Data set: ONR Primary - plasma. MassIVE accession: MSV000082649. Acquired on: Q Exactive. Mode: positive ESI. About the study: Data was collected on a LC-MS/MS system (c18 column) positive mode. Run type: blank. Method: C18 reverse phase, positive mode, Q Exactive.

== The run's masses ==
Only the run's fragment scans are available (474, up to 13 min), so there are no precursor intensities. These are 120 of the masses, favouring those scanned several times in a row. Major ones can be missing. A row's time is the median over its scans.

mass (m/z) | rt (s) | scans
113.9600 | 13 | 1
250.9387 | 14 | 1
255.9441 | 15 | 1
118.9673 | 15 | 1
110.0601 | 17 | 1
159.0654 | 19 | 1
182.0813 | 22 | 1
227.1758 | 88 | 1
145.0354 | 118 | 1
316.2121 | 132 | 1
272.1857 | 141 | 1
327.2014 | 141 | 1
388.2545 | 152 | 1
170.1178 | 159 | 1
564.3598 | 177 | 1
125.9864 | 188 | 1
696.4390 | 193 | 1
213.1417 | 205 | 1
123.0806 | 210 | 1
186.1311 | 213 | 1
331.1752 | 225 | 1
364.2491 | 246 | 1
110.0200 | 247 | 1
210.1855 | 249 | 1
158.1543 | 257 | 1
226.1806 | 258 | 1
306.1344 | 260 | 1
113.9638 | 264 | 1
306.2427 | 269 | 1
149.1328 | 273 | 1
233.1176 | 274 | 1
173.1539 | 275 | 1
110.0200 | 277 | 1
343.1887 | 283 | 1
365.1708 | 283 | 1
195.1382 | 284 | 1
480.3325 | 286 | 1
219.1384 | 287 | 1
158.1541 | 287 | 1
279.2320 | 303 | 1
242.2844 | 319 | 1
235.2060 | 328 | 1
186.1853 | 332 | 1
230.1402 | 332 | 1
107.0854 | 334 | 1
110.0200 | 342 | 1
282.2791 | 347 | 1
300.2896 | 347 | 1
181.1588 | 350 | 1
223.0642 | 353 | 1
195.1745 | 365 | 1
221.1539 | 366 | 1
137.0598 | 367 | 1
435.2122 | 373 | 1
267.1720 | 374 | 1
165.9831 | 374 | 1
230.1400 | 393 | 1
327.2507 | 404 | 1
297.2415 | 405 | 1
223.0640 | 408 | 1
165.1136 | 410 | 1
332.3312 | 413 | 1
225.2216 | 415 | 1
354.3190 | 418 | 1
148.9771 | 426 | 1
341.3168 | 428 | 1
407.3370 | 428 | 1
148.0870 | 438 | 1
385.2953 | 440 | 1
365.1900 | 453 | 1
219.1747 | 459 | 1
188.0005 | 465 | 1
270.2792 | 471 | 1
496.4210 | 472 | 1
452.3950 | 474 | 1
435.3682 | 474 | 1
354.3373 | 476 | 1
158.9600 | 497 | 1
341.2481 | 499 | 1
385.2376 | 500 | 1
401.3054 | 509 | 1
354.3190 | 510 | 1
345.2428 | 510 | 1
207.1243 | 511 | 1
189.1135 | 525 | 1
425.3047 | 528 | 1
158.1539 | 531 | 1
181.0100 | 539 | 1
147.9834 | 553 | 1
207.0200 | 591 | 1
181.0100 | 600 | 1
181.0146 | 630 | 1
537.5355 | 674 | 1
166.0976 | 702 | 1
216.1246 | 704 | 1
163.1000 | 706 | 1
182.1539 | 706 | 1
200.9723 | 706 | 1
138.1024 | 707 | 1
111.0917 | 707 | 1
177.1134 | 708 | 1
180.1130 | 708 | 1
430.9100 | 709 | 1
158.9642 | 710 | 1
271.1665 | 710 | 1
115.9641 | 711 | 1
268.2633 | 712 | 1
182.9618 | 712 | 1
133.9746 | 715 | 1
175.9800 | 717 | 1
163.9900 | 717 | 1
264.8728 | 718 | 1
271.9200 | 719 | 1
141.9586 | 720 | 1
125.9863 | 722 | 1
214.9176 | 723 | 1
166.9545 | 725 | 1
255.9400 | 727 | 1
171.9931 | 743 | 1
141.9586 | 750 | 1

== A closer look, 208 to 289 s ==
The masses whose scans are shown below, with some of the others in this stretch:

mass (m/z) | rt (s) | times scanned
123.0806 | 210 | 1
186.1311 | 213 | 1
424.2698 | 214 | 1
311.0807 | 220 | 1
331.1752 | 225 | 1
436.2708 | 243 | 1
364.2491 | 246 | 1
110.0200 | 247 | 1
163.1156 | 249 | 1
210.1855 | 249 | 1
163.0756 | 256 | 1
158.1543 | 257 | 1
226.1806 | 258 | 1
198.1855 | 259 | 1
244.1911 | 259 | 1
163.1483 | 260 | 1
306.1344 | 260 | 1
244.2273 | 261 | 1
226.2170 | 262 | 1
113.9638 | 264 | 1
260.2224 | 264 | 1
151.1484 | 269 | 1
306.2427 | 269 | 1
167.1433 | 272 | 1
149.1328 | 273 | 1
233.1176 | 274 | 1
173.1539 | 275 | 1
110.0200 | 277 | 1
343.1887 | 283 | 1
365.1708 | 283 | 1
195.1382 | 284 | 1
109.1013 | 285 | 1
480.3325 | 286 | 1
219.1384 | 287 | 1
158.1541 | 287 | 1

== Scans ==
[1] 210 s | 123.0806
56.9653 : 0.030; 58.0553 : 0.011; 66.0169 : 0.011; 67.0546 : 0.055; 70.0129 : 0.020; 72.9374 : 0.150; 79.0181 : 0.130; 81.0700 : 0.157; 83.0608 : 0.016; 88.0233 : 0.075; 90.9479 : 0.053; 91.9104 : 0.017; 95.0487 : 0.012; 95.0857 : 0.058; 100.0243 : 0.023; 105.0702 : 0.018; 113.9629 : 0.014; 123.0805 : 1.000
Likely formula C8H10O ([M+H]+, ion C8H11O+). Estimated probability 0.98.
Assigned peaks: 123.0805: C8H11O+ precursor | 105.0702: C8H9+ | 95.0857: C7H11+ | 95.0487: C6H7O+ | 81.0700: C6H9+ | 79.0181: C5H3O+ | 67.0546: C5H7+

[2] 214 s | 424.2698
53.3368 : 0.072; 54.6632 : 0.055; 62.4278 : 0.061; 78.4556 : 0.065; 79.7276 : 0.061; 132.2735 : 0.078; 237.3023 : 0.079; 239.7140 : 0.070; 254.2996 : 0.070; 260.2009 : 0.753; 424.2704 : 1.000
Best ion formula, uncertain: C23H38NO6+. This scan alone may not settle the call. Estimated probability 0.89.
Chance of each structure for C23H37NO6 [M+H]+: CC(CCCNc1ccc(C(=O)OCC2OCC(O)C(O)C2O)cc1)CC(C)(C)C: 10% | something else: 90%
Assigned peaks: 424.2704: C23H38NO6+ precursor | 260.2009: C17H26NO+

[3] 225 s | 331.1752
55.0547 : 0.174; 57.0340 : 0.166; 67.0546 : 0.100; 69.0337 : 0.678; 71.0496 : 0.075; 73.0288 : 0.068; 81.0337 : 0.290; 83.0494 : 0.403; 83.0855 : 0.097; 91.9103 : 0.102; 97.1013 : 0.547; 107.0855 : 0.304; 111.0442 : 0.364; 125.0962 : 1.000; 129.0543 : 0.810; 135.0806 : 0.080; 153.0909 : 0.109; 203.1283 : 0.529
Likely formula C16H26O7 ([M+H]+, ion C16H27O7+). Estimated probability 0.87.
Chance of each structure for C16H26O7 [M+H]+: COC(=O)CCCCCCCC(=O)OC1COC2C(O)COC12 (in silico): 19% | something else: 81%
Assigned peaks: 203.1283: C10H19O4+ | 153.0909: C9H13O2+ | 135.0806: C9H11O+ | 129.0543: C6H9O3+ | 125.0962: C8H13O+ | 111.0442: C6H7O2+ | 107.0855: C8H11+ | 97.1013: C7H13+ | 83.0855: C6H11+ | 83.0494: C5H7O+ | 81.0337: C5H5O+ | 73.0288: C3H5O2+ | 71.0496: C4H7O+ | 69.0337: C4H5O+ | 67.0546: C5H7+ | 57.0340: C3H5O+ | 55.0547: C4H7+

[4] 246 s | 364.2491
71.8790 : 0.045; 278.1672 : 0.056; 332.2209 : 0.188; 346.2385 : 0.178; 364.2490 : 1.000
Ion formula C21H34NO4+; adduct and structure open. Estimated probability 0.99.
Chance of each structure for C21H33NO4 [M+H]+: Cardiopetalidine, CCN1CC2(C)CCC(O)C34C5CC6CCC(O)(C5C6O)C(O)(CC23)C14: 14% | COc1cc2c(cc1OCCCO)CCN1CC(CC(C)C)C(O)CC21: 9% | CCN1CC2(C)CCC(O)C34C5CC6C(O)CC(O)(C(CC23)C14)C5C6O: 4% | something else: 73%
Assigned peaks: 364.2490: C21H34NO4+ precursor | 346.2385: C21H32NO3+ | 332.2209: C20H30NO3+ | 278.1672: C20H22O+•

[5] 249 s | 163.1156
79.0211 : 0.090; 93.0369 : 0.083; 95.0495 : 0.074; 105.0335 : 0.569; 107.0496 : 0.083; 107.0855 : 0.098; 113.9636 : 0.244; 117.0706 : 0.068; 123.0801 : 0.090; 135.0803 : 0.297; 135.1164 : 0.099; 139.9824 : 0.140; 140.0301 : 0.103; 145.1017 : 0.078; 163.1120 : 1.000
No annotation.

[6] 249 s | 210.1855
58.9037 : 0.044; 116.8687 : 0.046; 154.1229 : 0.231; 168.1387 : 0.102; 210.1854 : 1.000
Likely formula C13H23NO ([M+H]+, ion C13H24NO+). Estimated probability 0.71.
Chance of each structure for C13H23NO [M+H]+: SW-B, CCCCC(C)C=C(C)C=C(C)C(N)=O: 12% | N-propan-2-yldeca-2,4-dienamide, CCCCCC=CC=CC(=O)NC(C)C: 5% | something else: 83%
Assigned peaks: 210.1854: C13H24NO+ precursor | 168.1387: C10H18NO+ | 154.1229: C9H16NO+

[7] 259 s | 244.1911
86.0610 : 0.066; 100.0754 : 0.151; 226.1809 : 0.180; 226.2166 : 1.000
Likely formula C13H25NO3 ([M+H]+, ion C13H26NO3+).

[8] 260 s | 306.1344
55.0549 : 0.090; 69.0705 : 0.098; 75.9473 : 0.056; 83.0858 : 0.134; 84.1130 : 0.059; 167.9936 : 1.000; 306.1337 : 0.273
Best ion formula, uncertain: C17H24NS2+. Estimated probability 0.51.
Assigned peaks: 306.1337: C17H24NS2+ precursor | 167.9936: C7H6NS2+ | 83.0858: C6H11+ | 69.0705: C5H9+ | 55.0549: C4H7+

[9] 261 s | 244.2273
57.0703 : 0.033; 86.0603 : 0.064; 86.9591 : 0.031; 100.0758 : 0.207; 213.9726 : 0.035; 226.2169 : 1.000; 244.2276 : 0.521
Likely formula C14H29NO2 ([M+H]+, ion C14H30NO2+). Estimated probability 0.95.
Assigned peaks: 244.2276: C14H30NO2+ precursor | 226.2169: C14H28NO+ | 100.0758: C5H10NO+ | 86.0603: C4H8NO+

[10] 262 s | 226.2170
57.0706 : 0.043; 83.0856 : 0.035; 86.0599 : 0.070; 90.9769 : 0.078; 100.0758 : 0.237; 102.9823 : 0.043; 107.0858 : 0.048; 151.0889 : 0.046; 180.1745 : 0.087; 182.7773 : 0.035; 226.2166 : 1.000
Best ion formula, uncertain: C14H28NO+. Estimated probability 0.68.
Assigned peaks: 226.2166: C14H28NO+ precursor | 180.1745: C12H22N+ | 107.0858: C8H11+ | 100.0758: C5H10NO+ | 86.0599: C4H8NO+ | 83.0856: C6H11+ | 57.0706: C4H9+

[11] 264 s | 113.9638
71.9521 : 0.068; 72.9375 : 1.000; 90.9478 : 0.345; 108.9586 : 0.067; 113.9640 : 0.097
Reads as iron adduct ion (FeC2H4NO+). Estimated probability 0.97.

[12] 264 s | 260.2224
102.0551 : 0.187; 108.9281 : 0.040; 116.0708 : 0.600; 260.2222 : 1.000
Likely formula C14H29NO3 ([M+H]+, ion C14H30NO3+). Estimated probability 0.80.
Assigned peaks: 260.2222: C14H30NO3+ precursor | 116.0708: C5H10NO2+ | 102.0551: C4H8NO2+

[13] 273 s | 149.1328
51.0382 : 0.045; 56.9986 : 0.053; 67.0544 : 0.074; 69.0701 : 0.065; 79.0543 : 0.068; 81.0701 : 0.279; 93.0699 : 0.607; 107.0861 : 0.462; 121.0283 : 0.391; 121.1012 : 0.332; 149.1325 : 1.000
Ion formula C11H17+; adduct and structure open. Estimated probability 1.00.
Assigned peaks: 149.1325: C11H17+ precursor | 121.1012: C9H13+ | 107.0861: C8H11+ | 93.0699: C7H9+ | 81.0701: C6H9+ | 79.0543: C6H7+ | 69.0701: C5H9+ | 67.0544: C5H7+

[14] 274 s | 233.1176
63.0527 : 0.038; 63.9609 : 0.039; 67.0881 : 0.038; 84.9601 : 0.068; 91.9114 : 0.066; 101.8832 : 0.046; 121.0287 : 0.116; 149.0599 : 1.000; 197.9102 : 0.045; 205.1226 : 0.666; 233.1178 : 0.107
Ion formula C14H17O3+; adduct and structure open. Estimated probability 1.00.
Assigned peaks: 233.1178: C14H17O3+ precursor | 205.1226: C13H17O2+ | 149.0599: C9H9O2+ | 121.0287: C7H5O2+

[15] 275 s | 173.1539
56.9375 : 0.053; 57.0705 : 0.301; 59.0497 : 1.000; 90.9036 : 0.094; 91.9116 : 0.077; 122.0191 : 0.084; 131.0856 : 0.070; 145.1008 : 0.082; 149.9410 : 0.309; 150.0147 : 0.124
Likely formula C10H20O2 ([M+H]+, ion C10H21O2+). Estimated probability 0.97.
Chance of each structure for C10H20O2 [M+H]+: Heptanal propyleneglycol acetal, CCCCCCC1OCC(C)O1: 44% | something else: 56%
Assigned peaks: 59.0497: C3H7O+ | 57.0705: C4H9+

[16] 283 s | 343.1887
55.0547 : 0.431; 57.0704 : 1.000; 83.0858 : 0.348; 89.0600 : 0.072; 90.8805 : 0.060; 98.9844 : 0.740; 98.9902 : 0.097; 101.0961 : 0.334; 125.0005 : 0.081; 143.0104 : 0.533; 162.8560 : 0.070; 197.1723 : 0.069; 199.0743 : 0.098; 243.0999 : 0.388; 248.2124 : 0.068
Likely formula C14H31O7P ([M+H]+, ion C14H32O7P+). Estimated probability 0.96.
Assigned peaks: 243.0999: C8H20O6P+ | 143.0104: C2H8O5P+ | 125.0005: C2H6O4P+ | 101.0961: C6H13O+ | 98.9844: H4O4P+ | 89.0600: C4H9O2+ | 83.0858: C6H11+ | 57.0704: C4H9+ | 55.0547: C4H7+

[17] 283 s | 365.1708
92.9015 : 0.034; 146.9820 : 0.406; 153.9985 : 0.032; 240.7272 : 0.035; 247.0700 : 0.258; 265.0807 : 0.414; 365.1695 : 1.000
Appears at about the same time as scan 16, and together they fit one molecule, C14H31O7P, as [M+H]+ there and [M+Na]+ here. [M+Na]+ of C14H31O7P, probably bis(2-butoxyethyl) 2-hydroxyethyl phosphate, CCCCOCCOP(=O)(OCCO)OCCOCCCC. Estimated probability 0.72.
Chance of each structure for C14H31O7P [M+Na]+: bis(2-butoxyethyl) 2-hydroxyethyl phosphate, CCCCOCCOP(=O)(OCCO)OCCOCCCC: 72% | something else: 28%
Assigned peaks: 365.1695: C14H31NaO7P+ precursor | 265.0807: C8H19NaO6P+ | 247.0700: C8H17NaO5P+ | 146.9820: C2H5NaO4P+

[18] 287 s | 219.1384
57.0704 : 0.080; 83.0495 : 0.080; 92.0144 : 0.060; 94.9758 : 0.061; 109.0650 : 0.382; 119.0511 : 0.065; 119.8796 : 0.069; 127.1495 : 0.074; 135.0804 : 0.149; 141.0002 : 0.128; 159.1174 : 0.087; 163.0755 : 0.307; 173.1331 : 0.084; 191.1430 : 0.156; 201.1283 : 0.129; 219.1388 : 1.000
Ion formula C14H19O2+; adduct and structure open. Estimated probability 1.00.
Assigned peaks: 219.1388: C14H19O2+ precursor | 201.1283: C14H17O+ | 191.1430: C13H19O+ | 173.1331: C13H17+ | 163.0755: C10H11O2+ | 159.1174: C12H15+ | 135.0804: C9H11O+ | 109.0650: C7H9O+ | 83.0495: C5H7O+ | 57.0704: C4H9+

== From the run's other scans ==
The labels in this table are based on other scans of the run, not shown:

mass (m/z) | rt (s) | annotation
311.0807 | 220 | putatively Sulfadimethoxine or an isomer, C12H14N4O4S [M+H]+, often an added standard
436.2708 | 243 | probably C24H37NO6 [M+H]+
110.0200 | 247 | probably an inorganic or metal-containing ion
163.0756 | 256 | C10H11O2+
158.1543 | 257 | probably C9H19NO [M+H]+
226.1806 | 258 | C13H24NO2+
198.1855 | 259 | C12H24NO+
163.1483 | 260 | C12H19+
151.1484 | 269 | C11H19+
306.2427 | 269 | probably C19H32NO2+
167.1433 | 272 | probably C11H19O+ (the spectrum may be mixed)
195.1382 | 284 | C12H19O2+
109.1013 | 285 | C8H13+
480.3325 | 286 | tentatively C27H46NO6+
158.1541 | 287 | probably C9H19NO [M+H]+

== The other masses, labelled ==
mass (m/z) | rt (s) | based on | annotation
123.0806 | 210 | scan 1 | probably C8H10O [M+H]+
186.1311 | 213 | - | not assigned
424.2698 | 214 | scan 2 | tentatively C23H38NO6+
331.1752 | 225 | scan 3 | probably C16H26O7 [M+H]+
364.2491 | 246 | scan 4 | C21H34NO4+
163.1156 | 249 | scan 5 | not assigned
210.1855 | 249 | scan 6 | probably C13H23NO [M+H]+
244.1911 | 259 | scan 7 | probably C13H25NO3 [M+H]+
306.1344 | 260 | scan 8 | tentatively C17H24NS2+
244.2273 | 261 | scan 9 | probably C14H29NO2 [M+H]+
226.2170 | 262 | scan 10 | tentatively C14H28NO+
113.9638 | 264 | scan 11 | probably an iron adduct ion
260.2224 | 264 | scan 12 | probably C14H29NO3 [M+H]+
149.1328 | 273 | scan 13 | C11H17+
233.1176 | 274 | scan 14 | C14H17O3+
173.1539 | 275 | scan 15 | probably C10H20O2 [M+H]+
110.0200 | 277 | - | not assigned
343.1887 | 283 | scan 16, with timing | probably [M+H]+ of the molecule that gives 365.1708 (likely bis(2-butoxyethyl) 2-hydroxyethyl phosphate), usually a lab contaminant
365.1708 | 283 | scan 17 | likely bis(2-butoxyethyl) 2-hydroxyethyl phosphate, C14H31O7P [M+Na]+, usually a lab contaminant
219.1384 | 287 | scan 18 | C14H19O2+

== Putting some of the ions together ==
- At 283 s, 2 masses probably come from one molecule, likely bis(2-butoxyethyl) 2-hydroxyethyl phosphate (C14H31O7P), usually a lab contaminant: 365.1708 [M+Na]+ and 343.1887 [M+H]+.